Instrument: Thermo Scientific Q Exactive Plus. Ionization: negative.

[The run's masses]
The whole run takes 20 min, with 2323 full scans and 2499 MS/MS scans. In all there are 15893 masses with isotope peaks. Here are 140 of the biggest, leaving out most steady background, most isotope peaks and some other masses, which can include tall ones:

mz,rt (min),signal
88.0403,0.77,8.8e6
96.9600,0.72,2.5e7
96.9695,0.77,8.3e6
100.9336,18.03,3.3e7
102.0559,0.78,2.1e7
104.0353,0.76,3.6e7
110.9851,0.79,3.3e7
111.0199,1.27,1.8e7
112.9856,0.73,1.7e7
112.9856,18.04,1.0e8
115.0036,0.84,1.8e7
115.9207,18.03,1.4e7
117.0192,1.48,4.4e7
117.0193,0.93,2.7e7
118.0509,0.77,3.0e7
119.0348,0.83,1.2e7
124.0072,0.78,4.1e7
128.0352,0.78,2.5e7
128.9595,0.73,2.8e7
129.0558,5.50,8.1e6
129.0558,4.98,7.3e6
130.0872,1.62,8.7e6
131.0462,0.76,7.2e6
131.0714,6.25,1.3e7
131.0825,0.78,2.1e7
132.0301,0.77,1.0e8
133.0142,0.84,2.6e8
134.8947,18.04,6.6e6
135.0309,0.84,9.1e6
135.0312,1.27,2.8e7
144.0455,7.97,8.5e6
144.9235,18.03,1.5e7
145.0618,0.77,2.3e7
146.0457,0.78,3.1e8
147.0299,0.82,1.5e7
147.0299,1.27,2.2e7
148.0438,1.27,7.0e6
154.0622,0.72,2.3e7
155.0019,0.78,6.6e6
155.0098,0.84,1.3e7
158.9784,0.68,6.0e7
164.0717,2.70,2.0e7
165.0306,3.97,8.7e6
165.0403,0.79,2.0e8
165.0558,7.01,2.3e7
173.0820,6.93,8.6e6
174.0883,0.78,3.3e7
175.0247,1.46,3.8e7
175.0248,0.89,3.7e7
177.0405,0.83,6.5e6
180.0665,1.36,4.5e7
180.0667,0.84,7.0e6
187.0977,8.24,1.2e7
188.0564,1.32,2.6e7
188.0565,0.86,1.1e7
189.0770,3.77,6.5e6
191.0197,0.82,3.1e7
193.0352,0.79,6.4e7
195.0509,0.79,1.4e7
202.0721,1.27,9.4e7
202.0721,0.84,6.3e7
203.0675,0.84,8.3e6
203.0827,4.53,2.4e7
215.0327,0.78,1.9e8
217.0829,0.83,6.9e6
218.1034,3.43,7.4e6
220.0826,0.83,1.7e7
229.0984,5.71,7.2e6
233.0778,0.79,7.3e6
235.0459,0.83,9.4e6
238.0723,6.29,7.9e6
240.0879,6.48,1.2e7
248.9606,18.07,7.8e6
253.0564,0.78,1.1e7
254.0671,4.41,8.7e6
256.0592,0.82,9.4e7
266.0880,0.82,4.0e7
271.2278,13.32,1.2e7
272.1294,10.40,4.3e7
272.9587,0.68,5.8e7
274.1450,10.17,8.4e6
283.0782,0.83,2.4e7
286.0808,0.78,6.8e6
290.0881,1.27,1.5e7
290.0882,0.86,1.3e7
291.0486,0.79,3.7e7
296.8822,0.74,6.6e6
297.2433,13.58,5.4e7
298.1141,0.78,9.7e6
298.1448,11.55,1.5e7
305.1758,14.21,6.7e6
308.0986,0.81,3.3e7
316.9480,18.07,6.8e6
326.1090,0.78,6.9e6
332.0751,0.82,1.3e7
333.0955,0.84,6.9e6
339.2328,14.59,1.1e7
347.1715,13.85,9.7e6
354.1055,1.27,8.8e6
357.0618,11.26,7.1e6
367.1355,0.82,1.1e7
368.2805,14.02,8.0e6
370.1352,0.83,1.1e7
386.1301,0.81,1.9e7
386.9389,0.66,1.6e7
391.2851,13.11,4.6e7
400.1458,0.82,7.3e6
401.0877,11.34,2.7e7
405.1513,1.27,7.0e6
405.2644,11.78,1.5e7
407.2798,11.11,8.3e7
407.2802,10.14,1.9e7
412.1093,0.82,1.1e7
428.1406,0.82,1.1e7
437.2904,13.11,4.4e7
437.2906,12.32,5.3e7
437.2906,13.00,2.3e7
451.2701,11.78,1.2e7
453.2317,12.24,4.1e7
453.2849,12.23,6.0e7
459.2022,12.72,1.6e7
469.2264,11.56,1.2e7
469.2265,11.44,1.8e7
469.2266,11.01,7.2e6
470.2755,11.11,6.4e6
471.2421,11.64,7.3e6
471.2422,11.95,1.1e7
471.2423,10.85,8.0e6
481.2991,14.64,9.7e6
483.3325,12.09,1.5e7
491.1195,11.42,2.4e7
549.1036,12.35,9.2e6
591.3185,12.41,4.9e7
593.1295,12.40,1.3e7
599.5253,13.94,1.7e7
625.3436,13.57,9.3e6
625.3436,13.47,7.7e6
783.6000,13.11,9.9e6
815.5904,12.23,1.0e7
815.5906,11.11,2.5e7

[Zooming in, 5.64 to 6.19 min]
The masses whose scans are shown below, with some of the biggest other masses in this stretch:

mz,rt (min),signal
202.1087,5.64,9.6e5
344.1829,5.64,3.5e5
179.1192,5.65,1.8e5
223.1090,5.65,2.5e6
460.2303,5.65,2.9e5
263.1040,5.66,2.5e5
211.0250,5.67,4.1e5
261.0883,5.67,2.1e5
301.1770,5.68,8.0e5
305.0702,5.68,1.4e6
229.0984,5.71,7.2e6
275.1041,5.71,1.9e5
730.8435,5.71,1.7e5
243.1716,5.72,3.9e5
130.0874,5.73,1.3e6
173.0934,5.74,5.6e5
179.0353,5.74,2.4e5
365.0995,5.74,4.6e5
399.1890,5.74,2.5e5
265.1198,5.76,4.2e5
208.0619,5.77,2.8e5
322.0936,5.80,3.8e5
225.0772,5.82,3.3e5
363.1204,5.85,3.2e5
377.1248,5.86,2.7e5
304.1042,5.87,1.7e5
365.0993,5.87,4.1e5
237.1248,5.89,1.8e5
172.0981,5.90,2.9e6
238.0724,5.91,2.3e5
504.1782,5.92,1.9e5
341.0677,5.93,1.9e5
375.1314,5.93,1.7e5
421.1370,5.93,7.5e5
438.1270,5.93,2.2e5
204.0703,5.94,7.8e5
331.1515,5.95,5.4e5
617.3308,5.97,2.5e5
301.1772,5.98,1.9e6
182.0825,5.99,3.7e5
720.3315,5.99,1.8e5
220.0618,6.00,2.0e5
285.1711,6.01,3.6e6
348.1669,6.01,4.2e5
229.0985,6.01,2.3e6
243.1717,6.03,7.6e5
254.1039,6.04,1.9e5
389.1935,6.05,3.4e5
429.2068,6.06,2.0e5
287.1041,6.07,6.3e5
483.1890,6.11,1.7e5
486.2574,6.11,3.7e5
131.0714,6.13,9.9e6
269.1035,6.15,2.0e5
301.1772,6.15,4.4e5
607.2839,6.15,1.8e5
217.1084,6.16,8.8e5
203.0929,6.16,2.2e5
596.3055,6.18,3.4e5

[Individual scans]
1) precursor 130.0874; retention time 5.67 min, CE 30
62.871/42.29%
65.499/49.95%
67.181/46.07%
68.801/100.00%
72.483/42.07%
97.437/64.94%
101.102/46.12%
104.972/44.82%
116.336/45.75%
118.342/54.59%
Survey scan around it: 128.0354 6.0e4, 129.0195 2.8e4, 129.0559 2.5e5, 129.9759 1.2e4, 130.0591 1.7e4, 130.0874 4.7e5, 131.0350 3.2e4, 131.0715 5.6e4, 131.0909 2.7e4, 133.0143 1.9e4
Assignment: Ion formula probably C6H12NO2-. Possibly formed in the source. Some main peaks are unassigned, so the spectrum may be mixed.

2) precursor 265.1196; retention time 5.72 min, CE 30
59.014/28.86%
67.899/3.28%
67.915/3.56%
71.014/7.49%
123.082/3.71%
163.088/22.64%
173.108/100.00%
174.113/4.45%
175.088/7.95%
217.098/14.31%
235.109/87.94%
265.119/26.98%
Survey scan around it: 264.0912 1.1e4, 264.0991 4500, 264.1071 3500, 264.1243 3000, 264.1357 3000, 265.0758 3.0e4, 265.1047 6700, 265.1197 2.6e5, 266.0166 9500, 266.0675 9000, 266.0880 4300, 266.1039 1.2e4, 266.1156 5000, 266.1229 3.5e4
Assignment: Ion formula probably C13H17N2O4-. Confidence 0.51.

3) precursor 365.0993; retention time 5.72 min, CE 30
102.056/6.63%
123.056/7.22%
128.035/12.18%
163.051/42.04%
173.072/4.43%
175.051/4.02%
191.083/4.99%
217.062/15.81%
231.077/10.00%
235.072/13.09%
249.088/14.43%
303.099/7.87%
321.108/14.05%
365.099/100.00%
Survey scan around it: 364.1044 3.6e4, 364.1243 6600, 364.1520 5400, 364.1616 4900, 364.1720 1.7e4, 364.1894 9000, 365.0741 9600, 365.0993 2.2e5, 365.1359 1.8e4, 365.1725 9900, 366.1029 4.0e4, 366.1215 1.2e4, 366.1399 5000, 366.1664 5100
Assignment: Ion formula probably C16H17N2O8-. Confidence 0.61.

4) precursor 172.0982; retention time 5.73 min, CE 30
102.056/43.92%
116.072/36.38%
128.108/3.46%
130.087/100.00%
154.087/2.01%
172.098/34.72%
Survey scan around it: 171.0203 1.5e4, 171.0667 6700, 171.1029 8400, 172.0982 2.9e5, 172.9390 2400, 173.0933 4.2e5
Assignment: C8H14NO3-; most likely C8H15NO3 as [M-H]-. No structure assigned. Confidence 0.93. Class: Carboxylic acids and derivatives.
Possible structures for C8H15NO3 [M-H]- (probability):
- N-acetyl-l-leucine, CC(=O)NC(CC(C)C)C(=O)O, p=49%
- N-Acetyl-allo-isoleucine, CCC(C)C(NC(C)=O)C(=O)O, p=19%
- not listed, p=32%

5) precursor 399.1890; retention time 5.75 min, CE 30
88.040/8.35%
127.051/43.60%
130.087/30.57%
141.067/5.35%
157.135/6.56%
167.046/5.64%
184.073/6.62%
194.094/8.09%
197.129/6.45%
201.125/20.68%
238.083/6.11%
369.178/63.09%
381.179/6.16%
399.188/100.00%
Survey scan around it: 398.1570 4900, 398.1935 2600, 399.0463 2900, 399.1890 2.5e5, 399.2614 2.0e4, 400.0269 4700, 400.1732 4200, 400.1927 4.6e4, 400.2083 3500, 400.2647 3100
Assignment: Mass differences fit CH2O to 369.178. Ion formula probably C17H27N4O7-. Confidence 0.86.

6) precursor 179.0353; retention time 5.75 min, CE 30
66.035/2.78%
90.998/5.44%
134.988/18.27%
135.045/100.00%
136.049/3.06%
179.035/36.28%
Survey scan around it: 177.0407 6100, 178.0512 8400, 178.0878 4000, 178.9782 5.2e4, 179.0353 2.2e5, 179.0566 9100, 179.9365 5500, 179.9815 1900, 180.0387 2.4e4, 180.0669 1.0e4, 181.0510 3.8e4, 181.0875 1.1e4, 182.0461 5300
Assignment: C9H7O4-; most likely C9H8O4 as [M-H]-. No structure assigned. Confidence 0.99.

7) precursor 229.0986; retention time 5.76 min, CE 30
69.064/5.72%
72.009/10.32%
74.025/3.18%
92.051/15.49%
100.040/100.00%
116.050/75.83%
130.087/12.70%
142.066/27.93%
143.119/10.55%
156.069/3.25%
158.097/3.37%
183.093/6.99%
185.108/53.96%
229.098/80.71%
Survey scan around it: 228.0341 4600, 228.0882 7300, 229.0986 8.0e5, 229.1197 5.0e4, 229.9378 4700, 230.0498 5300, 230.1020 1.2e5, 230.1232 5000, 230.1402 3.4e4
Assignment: [M-H]- of Tetrahydroharman-3-carboxylic acid (C13H14N2O2); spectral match. CC1NC(C(=O)O)Cc2c1[nH]c1ccccc21 Stereochemistry is not determined.

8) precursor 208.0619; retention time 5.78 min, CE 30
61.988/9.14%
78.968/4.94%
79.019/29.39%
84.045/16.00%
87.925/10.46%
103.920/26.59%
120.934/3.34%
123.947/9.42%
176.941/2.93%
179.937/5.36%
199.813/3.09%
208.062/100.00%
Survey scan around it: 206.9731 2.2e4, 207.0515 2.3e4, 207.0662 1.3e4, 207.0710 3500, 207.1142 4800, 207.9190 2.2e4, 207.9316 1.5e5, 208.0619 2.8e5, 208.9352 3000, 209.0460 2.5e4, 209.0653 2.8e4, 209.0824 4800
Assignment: Mass differences fit C5H7NO3 to 79.019. Ion formula probably C10H10NO4-.

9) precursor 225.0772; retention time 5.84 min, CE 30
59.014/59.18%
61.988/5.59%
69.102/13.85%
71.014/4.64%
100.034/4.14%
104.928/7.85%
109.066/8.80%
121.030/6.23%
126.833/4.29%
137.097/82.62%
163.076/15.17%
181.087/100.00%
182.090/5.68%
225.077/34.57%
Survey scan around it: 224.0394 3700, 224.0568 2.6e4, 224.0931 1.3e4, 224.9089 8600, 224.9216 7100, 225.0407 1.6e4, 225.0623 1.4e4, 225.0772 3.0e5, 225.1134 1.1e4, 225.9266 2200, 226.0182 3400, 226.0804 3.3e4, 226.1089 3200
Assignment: C11H13O5-; most likely C11H14O5 as [M-H]-. No structure assigned. Confidence 0.89.

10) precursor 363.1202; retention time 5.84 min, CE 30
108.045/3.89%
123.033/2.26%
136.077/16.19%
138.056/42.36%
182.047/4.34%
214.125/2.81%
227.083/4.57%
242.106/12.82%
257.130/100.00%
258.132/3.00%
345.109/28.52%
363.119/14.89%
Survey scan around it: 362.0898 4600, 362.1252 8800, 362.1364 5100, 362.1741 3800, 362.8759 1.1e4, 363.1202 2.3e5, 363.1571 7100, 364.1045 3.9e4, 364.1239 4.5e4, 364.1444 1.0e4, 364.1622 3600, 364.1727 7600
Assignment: Ion formula probably C17H19N2O7-. Confidence 0.57.

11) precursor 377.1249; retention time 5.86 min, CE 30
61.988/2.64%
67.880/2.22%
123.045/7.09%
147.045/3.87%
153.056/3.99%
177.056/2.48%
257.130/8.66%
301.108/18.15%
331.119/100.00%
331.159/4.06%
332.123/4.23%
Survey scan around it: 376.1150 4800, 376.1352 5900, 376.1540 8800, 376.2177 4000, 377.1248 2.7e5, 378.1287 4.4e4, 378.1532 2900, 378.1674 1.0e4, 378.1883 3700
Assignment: Ion formula C19H21O8-; adduct and structure open. Confidence 1.00.

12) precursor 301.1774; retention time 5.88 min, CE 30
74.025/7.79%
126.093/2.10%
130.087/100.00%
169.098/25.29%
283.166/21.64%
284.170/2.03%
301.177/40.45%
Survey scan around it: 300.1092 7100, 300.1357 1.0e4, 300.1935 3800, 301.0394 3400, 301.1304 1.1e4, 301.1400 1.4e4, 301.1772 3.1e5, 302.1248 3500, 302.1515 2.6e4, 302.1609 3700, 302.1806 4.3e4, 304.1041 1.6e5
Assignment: C14H25N2O5-; most likely C14H26N2O5 as [M-H]-. No structure assigned. Confidence 1.00. Class: Carboxylic acids and derivatives.

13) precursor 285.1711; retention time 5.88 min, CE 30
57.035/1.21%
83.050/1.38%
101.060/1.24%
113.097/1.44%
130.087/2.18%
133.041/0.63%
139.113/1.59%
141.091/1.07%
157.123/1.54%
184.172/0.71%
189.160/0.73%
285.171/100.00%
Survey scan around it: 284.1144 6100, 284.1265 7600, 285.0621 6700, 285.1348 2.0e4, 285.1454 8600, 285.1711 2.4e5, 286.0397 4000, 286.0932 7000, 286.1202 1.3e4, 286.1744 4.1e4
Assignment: Mass differences fit C6H10O4 to 139.113. C15H25O5-; most likely C15H26O5 as [M-H]-. No structure assigned. Confidence 0.79.
Possible structures for C15H26O5 [M-H]- (probability):
- CCC(CCCC(C)=O)COC(=O)CCCCC(=O)O (in silico), p=14%
- 10-[(E)-4-methoxybut-2-enoxy]-10-oxodecanoic acid, COCC=CCOC(=O)CCCCCCCCC(=O)O, p=6%
- 10-[2-(oxiran-2-yl)propan-2-yloxy]-10-oxodecanoic acid, CC(C)(OC(=O)CCCCCCCCC(=O)O)C1CO1, p=4%
- not listed, p=76%

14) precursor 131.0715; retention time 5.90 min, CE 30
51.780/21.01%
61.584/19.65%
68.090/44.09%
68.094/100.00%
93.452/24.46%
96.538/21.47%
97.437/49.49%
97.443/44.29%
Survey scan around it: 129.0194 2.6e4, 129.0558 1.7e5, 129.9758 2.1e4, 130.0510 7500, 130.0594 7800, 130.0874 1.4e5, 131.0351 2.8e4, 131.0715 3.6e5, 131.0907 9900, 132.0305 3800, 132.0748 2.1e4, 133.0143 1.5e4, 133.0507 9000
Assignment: Ion formula C6H11O3-; adduct and structure open. A better scan would help confirm this. Some main peaks are unassigned, so the spectrum may be mixed.

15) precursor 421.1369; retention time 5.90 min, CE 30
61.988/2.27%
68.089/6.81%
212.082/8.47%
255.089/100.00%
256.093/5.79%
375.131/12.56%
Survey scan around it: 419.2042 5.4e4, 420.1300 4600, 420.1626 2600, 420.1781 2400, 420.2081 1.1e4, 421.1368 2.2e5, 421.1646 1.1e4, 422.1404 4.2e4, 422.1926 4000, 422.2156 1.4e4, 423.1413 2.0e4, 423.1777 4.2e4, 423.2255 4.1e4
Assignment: Ion formula C18H21N4O8-; adduct and structure open. Confidence 1.00. Class: Pteridines and derivatives.

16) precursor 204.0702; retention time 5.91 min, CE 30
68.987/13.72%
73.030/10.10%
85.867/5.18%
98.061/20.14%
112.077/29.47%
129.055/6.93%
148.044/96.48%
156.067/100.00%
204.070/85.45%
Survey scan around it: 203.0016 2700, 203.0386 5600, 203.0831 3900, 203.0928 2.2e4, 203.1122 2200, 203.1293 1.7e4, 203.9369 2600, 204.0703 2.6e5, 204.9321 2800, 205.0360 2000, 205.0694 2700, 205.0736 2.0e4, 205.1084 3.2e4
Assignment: Ion formula C8H14NO3S-; adduct and structure open. Confidence 1.00. Class: Carboxylic acids and derivatives.

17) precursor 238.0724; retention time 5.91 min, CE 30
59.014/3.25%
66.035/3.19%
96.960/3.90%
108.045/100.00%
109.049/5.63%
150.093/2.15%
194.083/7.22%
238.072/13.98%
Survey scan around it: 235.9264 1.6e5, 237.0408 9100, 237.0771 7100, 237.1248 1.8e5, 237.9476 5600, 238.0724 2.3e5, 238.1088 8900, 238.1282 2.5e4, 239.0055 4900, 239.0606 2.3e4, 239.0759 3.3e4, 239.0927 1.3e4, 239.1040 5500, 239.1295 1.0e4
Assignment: Ion formula C11H12NO5-; adduct and structure open. Confidence 0.96.

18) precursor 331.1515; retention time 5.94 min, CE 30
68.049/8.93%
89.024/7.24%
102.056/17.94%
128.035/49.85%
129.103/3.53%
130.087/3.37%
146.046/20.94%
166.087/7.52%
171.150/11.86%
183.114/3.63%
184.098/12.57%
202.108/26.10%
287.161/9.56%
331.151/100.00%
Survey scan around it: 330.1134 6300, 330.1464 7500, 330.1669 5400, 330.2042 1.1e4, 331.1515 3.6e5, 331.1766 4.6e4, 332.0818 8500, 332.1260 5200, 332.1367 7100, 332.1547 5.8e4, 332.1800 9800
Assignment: Ion formula C14H23N2O7-; adduct and structure open. Confidence 1.00.

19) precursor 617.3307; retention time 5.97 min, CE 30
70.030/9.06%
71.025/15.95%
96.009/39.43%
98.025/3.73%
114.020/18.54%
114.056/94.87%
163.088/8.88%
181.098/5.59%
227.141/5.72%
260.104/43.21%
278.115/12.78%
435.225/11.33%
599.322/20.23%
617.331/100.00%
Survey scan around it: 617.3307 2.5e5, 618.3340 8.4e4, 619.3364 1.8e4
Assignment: No formula scored well. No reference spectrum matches.

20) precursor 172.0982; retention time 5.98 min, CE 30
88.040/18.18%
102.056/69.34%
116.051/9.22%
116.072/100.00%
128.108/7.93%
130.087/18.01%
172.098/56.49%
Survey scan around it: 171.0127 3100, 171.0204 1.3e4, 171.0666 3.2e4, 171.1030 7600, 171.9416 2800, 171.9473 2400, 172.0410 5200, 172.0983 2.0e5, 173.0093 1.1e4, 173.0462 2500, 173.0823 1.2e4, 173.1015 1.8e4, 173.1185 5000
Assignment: C8H14NO3-; most likely C8H15NO3 as [M-H]-. No structure assigned. Confidence 0.99. Class: Carboxylic acids and derivatives.
Possible structures for C8H15NO3 [M-H]- (probability):
- 3-methyl-2-(propanoylamino)butanoic acid, CCC(=O)NC(C(=O)O)C(C)C, p=33%
- not listed, p=67%

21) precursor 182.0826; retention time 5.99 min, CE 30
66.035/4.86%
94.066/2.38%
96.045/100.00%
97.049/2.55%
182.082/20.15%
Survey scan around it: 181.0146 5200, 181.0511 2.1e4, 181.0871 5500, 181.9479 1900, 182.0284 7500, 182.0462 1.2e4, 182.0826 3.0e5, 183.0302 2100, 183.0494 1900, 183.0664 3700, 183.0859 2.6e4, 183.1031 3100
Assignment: C9H12NO3-; most likely C9H13NO3 as [M-H]-. No structure assigned. Confidence 0.89.

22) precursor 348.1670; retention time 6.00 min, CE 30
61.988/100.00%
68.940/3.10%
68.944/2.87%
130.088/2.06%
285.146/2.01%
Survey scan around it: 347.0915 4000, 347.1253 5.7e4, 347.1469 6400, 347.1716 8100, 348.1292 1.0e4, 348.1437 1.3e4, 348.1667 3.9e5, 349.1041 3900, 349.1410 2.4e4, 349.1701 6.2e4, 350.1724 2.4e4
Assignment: Elutes with scan 13, and together they fit one molecule, C15H26O5, as [M-H]- there and [M+NO3]- here. That would make the ion C15H26NO8-.

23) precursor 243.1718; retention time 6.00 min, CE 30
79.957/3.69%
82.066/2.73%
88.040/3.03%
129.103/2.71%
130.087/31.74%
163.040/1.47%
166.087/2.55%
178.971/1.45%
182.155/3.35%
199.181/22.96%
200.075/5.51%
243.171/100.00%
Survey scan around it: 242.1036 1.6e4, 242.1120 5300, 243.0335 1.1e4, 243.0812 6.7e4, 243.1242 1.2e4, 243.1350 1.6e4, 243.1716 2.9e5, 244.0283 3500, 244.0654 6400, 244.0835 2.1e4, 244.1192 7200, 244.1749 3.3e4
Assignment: Mass differences fit CO2 to 199.181. C12H23N2O3-; most likely C12H24N2O3 as [M-H]-. No structure assigned. Confidence 0.98.
Possible structures for C12H24N2O3 [M-H]- (probability):
- H-Leu-Ile-OH, CCC(C)C(NC(=O)C(N)CC(C)C)C(=O)O, p=7%
- Leucylleucine, CC(C)CC(N)C(=O)NC(CC(C)C)C(=O)O, p=4%
- not listed, p=89%

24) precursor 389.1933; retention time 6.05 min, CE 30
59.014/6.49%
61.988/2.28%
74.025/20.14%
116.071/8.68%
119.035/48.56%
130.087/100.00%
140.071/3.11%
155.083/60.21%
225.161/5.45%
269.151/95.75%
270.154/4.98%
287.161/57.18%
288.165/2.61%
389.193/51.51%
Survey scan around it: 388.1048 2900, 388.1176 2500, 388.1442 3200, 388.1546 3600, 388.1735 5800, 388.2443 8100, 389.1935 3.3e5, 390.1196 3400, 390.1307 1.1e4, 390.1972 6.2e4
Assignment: Ion formula probably C17H29N2O8-. Confidence 0.51.

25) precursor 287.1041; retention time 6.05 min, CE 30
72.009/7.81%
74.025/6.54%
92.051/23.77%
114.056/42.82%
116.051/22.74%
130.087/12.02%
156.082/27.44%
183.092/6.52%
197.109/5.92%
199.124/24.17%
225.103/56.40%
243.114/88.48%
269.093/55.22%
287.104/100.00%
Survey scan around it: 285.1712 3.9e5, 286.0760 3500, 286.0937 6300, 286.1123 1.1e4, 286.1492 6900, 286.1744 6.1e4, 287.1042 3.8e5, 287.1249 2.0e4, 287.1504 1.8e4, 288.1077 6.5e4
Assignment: C15H15N2O4-; most likely C15H16N2O4 as [M-H]-. No structure assigned. Confidence 0.99.
Possible structures for C15H16N2O4 [M-H]- (probability):
- O=C(O)CCC1NC(C(=O)O)Cc2c1[nH]c1ccccc21, p=35%
- CC1(CC(=O)O)NC(C(=O)O)Cc2c1[nH]c1ccccc21 (in silico), p=3%
- not listed, p=62%

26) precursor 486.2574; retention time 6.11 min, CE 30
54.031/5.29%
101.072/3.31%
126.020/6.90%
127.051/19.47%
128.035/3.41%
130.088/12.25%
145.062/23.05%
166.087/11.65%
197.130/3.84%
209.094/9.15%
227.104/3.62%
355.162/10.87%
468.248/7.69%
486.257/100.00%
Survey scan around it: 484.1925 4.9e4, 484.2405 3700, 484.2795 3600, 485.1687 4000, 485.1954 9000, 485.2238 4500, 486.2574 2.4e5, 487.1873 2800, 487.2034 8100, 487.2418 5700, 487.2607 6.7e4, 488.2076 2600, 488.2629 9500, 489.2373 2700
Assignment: Ion formula probably C21H36N5O8-. Confidence 0.61.

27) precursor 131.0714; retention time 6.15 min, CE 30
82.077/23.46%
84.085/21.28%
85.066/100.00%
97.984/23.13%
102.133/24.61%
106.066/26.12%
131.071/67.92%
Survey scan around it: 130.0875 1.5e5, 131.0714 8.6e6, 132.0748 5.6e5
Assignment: Mass differences fit CH2O2 to 85.066. Ion formula C6H11O3-; adduct and structure open.

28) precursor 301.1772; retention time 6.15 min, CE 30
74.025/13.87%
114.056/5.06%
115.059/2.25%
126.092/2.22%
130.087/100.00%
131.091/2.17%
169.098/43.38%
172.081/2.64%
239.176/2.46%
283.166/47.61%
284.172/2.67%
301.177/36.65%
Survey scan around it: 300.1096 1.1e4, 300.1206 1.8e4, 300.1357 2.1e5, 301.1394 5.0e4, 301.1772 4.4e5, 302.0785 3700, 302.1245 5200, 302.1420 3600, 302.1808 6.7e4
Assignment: C14H25N2O5-; most likely C14H26N2O5 as [M-H]-. No structure assigned. Confidence 0.99.

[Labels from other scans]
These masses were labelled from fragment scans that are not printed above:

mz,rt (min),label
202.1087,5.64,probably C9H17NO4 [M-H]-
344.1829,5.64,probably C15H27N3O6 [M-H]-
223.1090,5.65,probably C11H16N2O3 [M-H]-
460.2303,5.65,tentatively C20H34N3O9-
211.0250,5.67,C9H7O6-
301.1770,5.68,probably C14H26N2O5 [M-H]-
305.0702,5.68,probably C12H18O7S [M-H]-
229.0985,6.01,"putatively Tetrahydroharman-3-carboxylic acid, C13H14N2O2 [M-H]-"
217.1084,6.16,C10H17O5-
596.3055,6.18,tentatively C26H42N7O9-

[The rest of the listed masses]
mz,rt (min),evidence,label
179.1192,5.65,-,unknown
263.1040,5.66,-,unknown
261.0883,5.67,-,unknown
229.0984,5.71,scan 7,"putatively Tetrahydroharman-3-carboxylic acid, C13H14N2O2 [M-H]-"
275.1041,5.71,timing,probably [M+HCOO]- of the molecule that gives 229.0984 (putatively Tetrahydroharman-3-carboxylic acid)
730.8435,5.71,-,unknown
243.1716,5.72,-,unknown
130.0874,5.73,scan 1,tentatively C6H12NO2- (the spectrum may be mixed)
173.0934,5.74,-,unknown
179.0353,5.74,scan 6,probably C9H8O4 [M-H]-
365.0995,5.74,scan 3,tentatively C16H17N2O8-
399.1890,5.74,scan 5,tentatively C17H27N4O7-
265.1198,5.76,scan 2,tentatively C13H17N2O4-
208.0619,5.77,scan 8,tentatively C10H10NO4-
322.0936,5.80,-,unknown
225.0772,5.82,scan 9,probably C11H14O5 [M-H]-
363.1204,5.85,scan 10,tentatively C17H19N2O7-
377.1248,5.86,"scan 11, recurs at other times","C19H21O8- (perhaps background, or a peak's tail)"
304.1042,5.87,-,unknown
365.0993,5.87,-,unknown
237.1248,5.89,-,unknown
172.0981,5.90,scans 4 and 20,probably C8H15NO3 [M-H]-
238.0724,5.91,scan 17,C11H12NO5-
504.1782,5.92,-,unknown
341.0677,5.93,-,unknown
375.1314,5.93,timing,probably [M-H]- of the molecule that gives 421.1370 (C17H20N4O6)
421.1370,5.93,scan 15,"C18H21N4O8-, which with 375.1314 and 438.1270 fits [M+HCOO]- of C17H20N4O6"
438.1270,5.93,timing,probably [M+NO3]- of the molecule that gives 421.1370 (C17H20N4O6)
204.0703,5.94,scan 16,C8H14NO3S-
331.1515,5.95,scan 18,C14H23N2O7-
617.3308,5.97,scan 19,unknown
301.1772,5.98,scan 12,probably C14H26N2O5 [M-H]-
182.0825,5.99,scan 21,probably C9H13NO3 [M-H]-
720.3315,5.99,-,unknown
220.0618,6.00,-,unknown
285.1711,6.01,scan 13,probably C15H26O5 [M-H]-
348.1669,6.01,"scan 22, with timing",probably [M+NO3]- of the molecule that gives 285.1711 (C15H26O5)
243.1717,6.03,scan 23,probably C12H24N2O3 [M-H]-
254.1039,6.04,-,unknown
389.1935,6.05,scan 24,tentatively C17H29N2O8-
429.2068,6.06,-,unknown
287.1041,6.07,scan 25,probably C15H16N2O4 [M-H]-
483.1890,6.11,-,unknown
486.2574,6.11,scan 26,tentatively C21H36N5O8-
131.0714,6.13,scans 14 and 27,probably C6H11O3- (the spectrum may be mixed)
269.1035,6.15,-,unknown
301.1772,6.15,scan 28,probably C14H26N2O5 [M-H]-
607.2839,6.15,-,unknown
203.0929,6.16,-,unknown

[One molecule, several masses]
- At 5.71 min, 2 masses probably come from one molecule, putatively Tetrahydroharman-3-carboxylic acid (C13H14N2O2): 229.0984 [M-H]- and 275.1041 [M+HCOO]-.
- At 5.93 min, 3 masses probably come from one molecule, C17H20N4O6: 421.1370 [M+HCOO]-, 375.1314 [M-H]- and 438.1270 [M+NO3]-.
- At 6.01 min, 2 masses probably come from one molecule, C15H26O5: 285.1711 [M-H]- and 348.1669 [M+NO3]-.